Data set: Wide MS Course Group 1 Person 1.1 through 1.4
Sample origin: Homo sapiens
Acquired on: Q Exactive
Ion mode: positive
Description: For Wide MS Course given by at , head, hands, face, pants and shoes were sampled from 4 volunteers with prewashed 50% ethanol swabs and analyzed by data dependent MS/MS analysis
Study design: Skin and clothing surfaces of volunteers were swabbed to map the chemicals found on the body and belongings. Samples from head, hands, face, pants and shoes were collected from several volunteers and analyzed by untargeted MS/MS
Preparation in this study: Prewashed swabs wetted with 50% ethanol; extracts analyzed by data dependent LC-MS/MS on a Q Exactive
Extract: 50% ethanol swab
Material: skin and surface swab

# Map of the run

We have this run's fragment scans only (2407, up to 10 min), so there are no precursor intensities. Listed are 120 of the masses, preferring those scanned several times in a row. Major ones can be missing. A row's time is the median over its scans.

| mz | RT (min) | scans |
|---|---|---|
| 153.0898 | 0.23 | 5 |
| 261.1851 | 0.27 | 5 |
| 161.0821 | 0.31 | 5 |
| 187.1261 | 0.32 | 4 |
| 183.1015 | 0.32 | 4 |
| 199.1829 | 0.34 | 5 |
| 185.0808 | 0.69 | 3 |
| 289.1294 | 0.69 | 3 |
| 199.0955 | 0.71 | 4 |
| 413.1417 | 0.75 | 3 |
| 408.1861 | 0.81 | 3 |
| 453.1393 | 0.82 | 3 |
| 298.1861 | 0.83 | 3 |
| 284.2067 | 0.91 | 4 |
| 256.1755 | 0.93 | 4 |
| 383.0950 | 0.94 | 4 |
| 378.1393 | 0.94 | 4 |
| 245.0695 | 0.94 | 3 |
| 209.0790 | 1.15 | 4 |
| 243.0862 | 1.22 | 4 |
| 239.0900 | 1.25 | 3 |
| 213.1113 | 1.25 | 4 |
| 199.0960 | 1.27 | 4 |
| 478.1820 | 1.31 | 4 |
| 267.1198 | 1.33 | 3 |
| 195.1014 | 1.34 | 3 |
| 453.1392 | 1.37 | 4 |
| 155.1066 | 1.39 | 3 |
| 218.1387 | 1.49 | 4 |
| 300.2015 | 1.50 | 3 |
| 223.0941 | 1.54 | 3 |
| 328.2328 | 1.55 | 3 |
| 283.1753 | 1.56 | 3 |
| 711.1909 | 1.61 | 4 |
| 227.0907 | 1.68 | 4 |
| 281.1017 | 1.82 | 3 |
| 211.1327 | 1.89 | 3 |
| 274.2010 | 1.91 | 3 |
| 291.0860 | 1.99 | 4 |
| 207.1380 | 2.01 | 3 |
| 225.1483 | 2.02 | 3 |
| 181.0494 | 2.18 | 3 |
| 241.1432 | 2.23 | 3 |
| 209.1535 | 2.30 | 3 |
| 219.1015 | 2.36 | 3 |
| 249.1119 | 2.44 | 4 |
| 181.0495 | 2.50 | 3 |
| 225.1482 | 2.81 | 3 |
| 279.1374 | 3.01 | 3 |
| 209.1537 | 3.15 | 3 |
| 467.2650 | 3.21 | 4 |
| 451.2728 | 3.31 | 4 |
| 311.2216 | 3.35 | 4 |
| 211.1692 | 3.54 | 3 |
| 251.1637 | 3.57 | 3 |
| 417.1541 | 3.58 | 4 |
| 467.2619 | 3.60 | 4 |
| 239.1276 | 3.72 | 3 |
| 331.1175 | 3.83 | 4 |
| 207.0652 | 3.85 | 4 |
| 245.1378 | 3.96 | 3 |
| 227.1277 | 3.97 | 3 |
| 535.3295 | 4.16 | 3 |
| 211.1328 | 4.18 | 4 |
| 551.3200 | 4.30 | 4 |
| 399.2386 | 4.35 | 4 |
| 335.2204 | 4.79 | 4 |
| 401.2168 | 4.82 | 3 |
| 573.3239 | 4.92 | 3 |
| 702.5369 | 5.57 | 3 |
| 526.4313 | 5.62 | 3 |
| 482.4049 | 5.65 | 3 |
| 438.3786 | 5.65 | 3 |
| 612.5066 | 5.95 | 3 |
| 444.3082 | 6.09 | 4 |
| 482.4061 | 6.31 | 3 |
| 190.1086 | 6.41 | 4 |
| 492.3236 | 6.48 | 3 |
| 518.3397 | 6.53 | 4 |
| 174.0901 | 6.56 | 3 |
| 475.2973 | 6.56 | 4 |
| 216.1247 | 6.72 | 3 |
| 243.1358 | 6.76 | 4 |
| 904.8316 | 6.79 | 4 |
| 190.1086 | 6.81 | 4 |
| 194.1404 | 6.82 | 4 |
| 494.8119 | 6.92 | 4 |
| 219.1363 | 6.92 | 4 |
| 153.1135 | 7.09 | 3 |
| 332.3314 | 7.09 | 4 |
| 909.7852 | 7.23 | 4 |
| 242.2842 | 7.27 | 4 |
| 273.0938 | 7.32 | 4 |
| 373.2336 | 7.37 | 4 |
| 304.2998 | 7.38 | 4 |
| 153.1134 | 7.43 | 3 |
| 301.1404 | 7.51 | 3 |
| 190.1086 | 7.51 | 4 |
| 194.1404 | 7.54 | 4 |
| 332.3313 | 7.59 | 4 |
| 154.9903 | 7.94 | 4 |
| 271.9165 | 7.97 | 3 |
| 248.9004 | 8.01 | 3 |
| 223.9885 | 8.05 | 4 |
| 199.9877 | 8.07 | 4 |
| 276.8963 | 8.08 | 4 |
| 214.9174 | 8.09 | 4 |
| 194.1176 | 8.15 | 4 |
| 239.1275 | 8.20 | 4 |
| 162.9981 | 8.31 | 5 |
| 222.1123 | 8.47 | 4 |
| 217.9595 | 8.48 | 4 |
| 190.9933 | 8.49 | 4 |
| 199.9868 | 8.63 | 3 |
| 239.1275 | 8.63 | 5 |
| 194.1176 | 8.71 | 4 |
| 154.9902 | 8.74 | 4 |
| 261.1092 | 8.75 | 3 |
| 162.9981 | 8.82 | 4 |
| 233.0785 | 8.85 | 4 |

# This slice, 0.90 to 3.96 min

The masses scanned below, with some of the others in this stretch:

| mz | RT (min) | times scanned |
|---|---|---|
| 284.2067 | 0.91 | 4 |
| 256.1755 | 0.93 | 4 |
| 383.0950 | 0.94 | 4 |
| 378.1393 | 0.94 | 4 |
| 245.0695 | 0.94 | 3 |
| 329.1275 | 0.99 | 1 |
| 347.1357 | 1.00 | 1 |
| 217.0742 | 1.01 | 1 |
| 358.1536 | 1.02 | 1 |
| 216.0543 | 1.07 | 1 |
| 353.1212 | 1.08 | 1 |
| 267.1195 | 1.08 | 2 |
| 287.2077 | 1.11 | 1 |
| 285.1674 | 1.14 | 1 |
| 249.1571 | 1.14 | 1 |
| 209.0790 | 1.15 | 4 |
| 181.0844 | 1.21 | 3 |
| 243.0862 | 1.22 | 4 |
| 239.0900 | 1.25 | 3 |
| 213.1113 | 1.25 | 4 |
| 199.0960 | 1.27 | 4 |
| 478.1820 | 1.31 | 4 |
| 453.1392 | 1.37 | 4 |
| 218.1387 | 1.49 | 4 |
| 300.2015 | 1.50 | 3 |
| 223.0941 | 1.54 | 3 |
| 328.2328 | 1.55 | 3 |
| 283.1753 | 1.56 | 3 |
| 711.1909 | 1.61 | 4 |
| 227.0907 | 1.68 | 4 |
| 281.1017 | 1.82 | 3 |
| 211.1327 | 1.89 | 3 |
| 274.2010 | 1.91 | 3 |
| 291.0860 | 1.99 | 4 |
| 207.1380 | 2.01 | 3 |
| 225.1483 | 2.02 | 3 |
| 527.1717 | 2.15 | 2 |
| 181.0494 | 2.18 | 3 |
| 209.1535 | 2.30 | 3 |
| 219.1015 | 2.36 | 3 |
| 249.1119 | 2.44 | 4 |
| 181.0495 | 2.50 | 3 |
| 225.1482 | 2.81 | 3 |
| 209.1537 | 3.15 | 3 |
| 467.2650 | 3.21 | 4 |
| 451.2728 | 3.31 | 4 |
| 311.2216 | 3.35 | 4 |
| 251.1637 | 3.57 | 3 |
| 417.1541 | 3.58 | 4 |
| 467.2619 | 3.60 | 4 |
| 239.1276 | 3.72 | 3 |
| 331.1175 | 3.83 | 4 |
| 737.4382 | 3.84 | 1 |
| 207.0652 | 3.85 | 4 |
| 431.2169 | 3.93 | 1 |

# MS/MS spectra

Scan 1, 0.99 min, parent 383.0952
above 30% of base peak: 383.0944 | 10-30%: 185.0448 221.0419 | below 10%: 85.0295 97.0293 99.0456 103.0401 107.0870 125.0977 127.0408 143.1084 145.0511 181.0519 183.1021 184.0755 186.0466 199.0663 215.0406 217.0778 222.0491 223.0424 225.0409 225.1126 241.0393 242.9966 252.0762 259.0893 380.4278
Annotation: Likely Benzoic acid + 1O, 2MeO, O-Hex, COc1cc(C(=O)OC2OC(CO)C(O)C(O)C2O)cc(OC)c1O or a close isomer (C15H20O10, [M+Na]+). (p = 0.75).
Peak formulas, by exact mass: 383.0944: precursor; 225.1126: C12H17O4+; 223.0424: C5H12NaO8+; 221.0419: C9H10NaO5+; 215.0406: C5H11O9+; 185.0448: C8H9O5+; 183.1021: C10H15O3+; 97.0293: C5H5O2+

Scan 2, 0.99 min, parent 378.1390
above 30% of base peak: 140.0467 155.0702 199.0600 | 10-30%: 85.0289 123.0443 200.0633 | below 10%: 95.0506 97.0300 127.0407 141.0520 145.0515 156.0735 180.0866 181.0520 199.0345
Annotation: Comes out with scan 1, and the two masses fit one molecule, C15H20O10, as [M+Na]+ there and [M+NH4]+ here. Without that clue: [M+NH4]+ of C15H20O10: Glucosyringic acid, COc1cc(C(=O)O)cc(OC)c1OC1OC(CO)C(O)C(O)C1O, or an isomer much like it. (p = 0.94).
Peak formulas, by exact mass: 199.0600: C9H11O5+; 180.0866: C6H14NO5+; 155.0702: C8H11O3+; 140.0467: C7H8O3+•; 123.0443: C7H7O2+; 85.0289: C4H5O2+
Chance of each structure for C15H20O10 [M+NH4]+: Glucosyringic acid, COc1cc(C(=O)O)cc(OC)c1OC1OC(CO)C(O)C(O)C1O 0.40; Benzoic acid + 1O, 2MeO, O-Hex, COc1cc(C(=O)OC2OC(CO)C(O)C(O)C2O)cc(OC)c1O 0.12; not listed 0.48

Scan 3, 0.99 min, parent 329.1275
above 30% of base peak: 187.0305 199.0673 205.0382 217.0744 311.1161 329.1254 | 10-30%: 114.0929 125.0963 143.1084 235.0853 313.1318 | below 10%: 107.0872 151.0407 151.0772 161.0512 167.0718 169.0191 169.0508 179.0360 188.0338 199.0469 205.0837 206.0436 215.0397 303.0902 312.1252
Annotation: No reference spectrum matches. No formula scored well. Losses from the precursor: H2O to 311.1161. Low-mass fragments fit 169.0508 C9H5N4+.

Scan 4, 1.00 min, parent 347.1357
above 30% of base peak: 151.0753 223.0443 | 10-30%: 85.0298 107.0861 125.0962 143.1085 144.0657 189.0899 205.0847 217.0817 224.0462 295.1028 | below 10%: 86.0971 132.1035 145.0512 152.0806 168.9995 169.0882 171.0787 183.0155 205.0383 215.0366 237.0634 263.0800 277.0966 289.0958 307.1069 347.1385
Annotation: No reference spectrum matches. No formula scored well. Low-mass fragments fit 145.0512 C7H5N4+, 144.0657 C6H10NO3+, 107.0861 C8H11+.

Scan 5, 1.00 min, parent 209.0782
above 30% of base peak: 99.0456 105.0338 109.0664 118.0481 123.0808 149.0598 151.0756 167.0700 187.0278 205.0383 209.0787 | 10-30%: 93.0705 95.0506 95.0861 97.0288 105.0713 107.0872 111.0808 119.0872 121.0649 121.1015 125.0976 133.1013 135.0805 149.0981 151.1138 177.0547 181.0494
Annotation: The ion is C9H14NaO4+. This ion alone may not settle the call.

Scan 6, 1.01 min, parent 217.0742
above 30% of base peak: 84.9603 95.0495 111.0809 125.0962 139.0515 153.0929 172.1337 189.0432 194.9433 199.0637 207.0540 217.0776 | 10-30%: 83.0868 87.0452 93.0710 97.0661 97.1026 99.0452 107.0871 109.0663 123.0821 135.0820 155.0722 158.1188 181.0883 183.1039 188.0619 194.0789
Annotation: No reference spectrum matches. No formula scored well. Losses from the precursor: H2O to 199.0637, C2H4 to 189.0432. Low-mass fragments fit 111.0809 C7H11O+, 95.0495 C6H7O+.

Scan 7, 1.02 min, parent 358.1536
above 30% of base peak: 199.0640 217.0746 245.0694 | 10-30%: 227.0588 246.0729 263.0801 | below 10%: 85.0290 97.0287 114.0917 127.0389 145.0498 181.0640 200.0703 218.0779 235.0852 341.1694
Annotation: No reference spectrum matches. No formula scored well. Low-mass fragments fit 145.0498 C6H9O4+, 114.0917 C6H12NO+.

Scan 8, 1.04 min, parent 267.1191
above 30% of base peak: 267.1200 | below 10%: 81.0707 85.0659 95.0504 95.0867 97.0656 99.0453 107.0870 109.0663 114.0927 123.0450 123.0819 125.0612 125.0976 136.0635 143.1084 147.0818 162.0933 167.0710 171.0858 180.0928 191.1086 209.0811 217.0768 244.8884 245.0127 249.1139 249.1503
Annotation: Tentative composition C12H20NaO5+. A better scan would help confirm this.

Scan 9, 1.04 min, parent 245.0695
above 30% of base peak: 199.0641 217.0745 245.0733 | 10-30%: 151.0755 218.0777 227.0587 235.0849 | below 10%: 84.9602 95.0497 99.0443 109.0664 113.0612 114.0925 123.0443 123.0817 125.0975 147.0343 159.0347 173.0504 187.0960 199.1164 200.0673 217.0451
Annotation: Reads as metal adduct ion. A better scan would help confirm this. (p = 0.83)

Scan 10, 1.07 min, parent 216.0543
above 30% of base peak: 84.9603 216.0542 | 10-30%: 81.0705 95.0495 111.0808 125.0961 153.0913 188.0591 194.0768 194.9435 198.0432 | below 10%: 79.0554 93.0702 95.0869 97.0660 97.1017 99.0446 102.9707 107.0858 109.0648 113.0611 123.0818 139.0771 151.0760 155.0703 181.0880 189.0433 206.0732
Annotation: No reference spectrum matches. No formula scored well. Losses from the precursor: H2O to 198.0432, HCN to 189.0433, CO to 188.0591. Low-mass fragments fit 155.0703 C8H11O3+, 153.0913 C9H13O2+, 111.0808 C7H11O+, 109.0648 C7H9O+, 99.0446 C5H7O2+, 95.0495 C6H7O+.

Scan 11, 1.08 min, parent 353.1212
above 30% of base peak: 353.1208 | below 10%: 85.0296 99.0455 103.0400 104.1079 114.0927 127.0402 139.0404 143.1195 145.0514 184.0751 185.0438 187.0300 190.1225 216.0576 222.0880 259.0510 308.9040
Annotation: Tentative composition C15H22NaO8+. This ion alone may not settle the call.

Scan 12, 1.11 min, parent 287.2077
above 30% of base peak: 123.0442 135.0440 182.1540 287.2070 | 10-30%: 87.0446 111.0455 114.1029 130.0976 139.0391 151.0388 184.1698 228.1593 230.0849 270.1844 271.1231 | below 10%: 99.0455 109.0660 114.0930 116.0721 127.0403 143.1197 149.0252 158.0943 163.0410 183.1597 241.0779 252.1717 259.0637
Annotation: Tentative composition C13H27N4O3+. (p = 0.57).
Peak formulas, by exact mass: 287.2070: precursor; 228.1593: C12H22NO3+ (loss of CH5N3); 184.1698: C11H22NO+; 182.1540: C11H20NO+; 151.0388: C8H7O3+; 139.0391: C7H7O3+; 135.0440: C8H7O2+; 130.0976: C5H12N3O+; 123.0442: C7H7O2+; 114.1029: C5H12N3+; 87.0446: C4H7O2+

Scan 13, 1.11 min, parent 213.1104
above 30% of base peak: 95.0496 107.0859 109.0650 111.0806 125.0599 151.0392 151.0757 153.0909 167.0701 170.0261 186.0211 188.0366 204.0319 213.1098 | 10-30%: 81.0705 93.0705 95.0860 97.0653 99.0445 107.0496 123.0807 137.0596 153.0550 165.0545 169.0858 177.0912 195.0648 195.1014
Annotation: Tentative composition C9H18NaO4+.

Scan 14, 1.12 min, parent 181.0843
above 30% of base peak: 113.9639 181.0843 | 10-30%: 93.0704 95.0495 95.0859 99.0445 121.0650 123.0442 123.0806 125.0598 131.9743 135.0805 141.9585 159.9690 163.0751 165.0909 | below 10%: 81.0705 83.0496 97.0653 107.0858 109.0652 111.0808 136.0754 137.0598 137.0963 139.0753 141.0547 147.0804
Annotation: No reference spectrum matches. No formula scored well. Low-mass fragments fit 141.0547 C7H9O3+, 137.0963 C9H13O+, 137.0598 C8H9O2+, 136.0754 C8H10NO+, 125.0598 C7H9O2+, 123.0442 C7H7O2+, 121.0650 C8H9O+, 111.0808 C7H11O+, 109.0652 C7H9O+, 107.0858 C8H11+, 99.0445 C5H7O2+, 97.0653 C6H9O+, 95.0859 C7H11+, 83.0496 C5H7O+.

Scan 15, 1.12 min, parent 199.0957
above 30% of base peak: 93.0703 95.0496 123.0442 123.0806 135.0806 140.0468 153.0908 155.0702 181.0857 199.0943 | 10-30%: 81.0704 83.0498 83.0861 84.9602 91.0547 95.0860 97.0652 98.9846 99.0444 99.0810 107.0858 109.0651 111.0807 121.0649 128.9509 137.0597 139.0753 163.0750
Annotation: The ion is C10H15O4+. A better scan would help confirm this. (p = 0.93).
Peak formulas, by exact mass: 199.0943: precursor; 181.0857: C10H13O3+ (loss of H2O); 163.0750: C10H11O2+ (loss of 2 H2O); 155.0702: C8H11O3+ (loss of C2H4O); 153.0908: C9H13O2+ (loss of CH2O2); 140.0468: C7H8O3+•; 139.0753: C8H11O2+ (loss of C2H4O2); 137.0597: C8H9O2+ (loss of C2H6O2); 123.0442: C7H7O2+ (loss of C3H8O2); 121.0649: C8H9O+ (loss of C2H6O3); 111.0807: C7H11O+ (loss of C3H4O3); 109.0651: C7H9O+ (loss of C3H6O3); 107.0858: C8H11+ (loss of C2H4O4); 99.0810: C6H11O+; 99.0444: C5H7O2+; 97.0652: C6H9O+; 95.0860: C7H11+; 95.0496: C6H7O+; 93.0703: C7H9+; 91.0547: C7H7+; 83.0861: C6H11+; 83.0498: C5H7O+; 81.0704: C6H9+

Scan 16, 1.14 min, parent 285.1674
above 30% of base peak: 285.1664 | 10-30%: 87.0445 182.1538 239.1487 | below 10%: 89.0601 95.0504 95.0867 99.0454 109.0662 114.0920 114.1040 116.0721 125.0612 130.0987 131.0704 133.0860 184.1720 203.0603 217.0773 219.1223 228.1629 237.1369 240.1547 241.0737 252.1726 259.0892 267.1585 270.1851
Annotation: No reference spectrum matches. No formula scored well. Low-mass fragments fit 133.0860 C6H13O3+, 131.0704 C6H11O3+, 89.0601 C4H9O2+, 87.0445 C4H7O2+.

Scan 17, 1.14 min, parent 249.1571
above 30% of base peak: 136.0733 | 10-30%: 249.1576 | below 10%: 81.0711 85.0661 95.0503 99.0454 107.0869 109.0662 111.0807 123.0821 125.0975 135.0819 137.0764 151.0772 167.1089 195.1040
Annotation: Tentative composition C12H22N2NaO2+. This ion alone may not settle the call. (p = 0.90).
Peak formulas, by exact mass: 249.1576: precursor; 136.0733: C6H11NNaO+; 111.0807: C7H11O+

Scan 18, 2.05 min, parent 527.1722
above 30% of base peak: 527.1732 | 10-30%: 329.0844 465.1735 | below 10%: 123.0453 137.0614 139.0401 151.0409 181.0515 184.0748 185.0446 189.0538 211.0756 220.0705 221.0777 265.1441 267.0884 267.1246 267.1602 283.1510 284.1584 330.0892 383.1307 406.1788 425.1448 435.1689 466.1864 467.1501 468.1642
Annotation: Likely formula C22H32O13 ([M+Na]+, ion C22H32NaO13+). (p = 0.75).
Peak formulas, by exact mass: 527.1732: precursor; 468.1642: C22H28O11+•; 465.1735: C21H30NaO10+ (loss of CH2O3); 425.1448: C20H25O10+; 383.1307: C16H24NaO9+; 329.0844: C12H18NaO9+; 283.1510: C13H24NaO5+; 265.1441: C15H21O4+; 221.0777: C10H14NaO4+; 220.0705: C10H13NaO4+•; 211.0756: C14H11O2+; 189.0538: C11H9O3+; 185.0446: C8H9O5+
Chance of each structure for C22H32O13 [M+Na]+: COc1cc(CC(O)CO)ccc1OC1OC(COC(=O)CC(C)(O)CC(=O)O)C(O)C(O)C1O (in silico) 0.13; not listed 0.87

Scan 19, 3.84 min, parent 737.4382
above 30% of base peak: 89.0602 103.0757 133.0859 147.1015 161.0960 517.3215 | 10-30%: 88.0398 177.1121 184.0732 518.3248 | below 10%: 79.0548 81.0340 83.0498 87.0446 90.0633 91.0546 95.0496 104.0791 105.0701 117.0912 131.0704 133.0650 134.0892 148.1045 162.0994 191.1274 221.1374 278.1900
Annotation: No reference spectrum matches. No formula scored well. Low-mass fragments fit 147.1015 C7H15O3+, 133.0859 C6H13O3+, 103.0757 C5H11O2+, 89.0602 C4H9O2+, 88.0398 C3H6NO2+, 87.0446 C4H7O2+, 81.0340 C5H5O+.

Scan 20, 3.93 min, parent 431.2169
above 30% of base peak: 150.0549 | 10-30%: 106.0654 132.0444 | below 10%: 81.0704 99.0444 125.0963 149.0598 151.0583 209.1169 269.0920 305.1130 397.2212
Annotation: Likely formula C23H30N2O6 ([M+H]+, ion C23H31N2O6+). (p = 0.88).
Peak formulas, by exact mass: 305.1130: C15H17N2O5+; 150.0549: C8H8NO2+; 149.0598: C9H9O2+; 132.0444: C8H6NO+; 106.0654: C7H8N+
Chance of each structure for C23H30N2O6 [M+H]+: O=C(Nc1ccc(Cc2ccc(NC(=O)OCCCCO)cc2)cc1)OCCCCO 0.11; CC(C)(CO)OC(=O)Nc1ccc(Cc2ccc(NC(=O)OC(C)(C)CO)cc2)cc1 (in silico) 0.03; not listed 0.86

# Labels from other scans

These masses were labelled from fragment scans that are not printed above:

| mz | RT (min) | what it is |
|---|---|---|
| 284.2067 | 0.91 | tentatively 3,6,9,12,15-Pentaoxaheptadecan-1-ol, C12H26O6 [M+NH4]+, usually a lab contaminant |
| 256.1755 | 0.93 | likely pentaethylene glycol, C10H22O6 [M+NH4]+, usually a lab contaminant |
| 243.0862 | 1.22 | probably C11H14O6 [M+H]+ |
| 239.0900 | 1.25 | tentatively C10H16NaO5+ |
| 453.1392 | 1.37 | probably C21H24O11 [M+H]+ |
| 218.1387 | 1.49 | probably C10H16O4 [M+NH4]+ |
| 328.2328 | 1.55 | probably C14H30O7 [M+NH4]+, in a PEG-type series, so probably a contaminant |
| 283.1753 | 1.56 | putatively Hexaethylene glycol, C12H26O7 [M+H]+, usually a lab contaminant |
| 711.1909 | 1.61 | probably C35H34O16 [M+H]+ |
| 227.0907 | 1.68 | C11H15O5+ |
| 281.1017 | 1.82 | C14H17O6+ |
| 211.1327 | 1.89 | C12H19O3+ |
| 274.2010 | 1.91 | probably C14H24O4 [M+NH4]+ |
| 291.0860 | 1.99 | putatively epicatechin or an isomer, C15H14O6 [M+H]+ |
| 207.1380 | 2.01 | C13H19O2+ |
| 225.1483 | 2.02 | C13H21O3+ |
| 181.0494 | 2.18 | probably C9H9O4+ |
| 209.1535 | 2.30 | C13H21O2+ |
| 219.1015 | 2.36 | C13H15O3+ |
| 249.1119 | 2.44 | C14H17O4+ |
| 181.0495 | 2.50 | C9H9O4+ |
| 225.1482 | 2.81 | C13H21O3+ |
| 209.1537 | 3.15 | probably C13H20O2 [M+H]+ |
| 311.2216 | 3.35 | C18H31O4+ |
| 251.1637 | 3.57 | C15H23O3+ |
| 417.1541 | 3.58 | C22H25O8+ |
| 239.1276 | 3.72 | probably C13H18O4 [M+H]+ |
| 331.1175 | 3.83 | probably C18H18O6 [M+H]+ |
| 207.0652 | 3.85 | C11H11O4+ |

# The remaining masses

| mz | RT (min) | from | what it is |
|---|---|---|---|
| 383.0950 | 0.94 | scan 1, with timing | likely Benzoic acid + 1O, 2MeO, O-Hex or an isomer, C15H20O10 [M+Na]+, though it may just be [M+Na]+ of the molecule that gives 378.1393 (Glucosyringic acid or an isomer) |
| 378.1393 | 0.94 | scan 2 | Glucosyringic acid or an isomer, C15H20O10 [M+NH4]+ |
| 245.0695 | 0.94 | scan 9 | probably a metal adduct ion |
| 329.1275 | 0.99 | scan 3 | unknown |
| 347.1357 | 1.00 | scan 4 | unknown |
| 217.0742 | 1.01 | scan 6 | unknown |
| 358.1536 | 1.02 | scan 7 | unknown |
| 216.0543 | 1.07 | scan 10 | unknown |
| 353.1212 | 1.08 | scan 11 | tentatively C15H22NaO8+ |
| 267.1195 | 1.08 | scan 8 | tentatively C12H20NaO5+ |
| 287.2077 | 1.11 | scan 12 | tentatively C13H27N4O3+ |
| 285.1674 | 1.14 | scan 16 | unknown |
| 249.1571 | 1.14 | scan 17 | tentatively C12H22N2NaO2+ |
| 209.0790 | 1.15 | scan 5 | probably C9H14NaO4+ |
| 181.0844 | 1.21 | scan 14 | unknown |
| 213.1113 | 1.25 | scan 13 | tentatively C9H18NaO4+ |
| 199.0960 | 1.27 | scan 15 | probably C10H15O4+ |
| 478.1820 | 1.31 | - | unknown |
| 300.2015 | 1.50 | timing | probably [M+NH4]+ of the molecule that gives 283.1753 (putatively Hexaethylene glycol), usually a lab contaminant |
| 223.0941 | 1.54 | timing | probably [M+Na]+ of the molecule that gives 218.1387 (C10H16O4) |
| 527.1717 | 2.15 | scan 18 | probably C22H32O13 [M+Na]+ |
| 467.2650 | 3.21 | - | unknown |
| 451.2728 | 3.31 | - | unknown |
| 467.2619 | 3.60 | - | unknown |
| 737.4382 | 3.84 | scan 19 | unknown |
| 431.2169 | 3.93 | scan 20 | probably C23H30N2O6 [M+H]+ |

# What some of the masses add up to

- At 1.49 min, 2 masses probably come from one molecule, C10H16O4: 218.1387 [M+NH4]+ and 223.0941 [M+Na]+.
- At 1.56 min, 2 masses probably come from one molecule, putatively Hexaethylene glycol (C12H26O7), usually a lab contaminant: 283.1753 [M+H]+ and 300.2015 [M+NH4]+.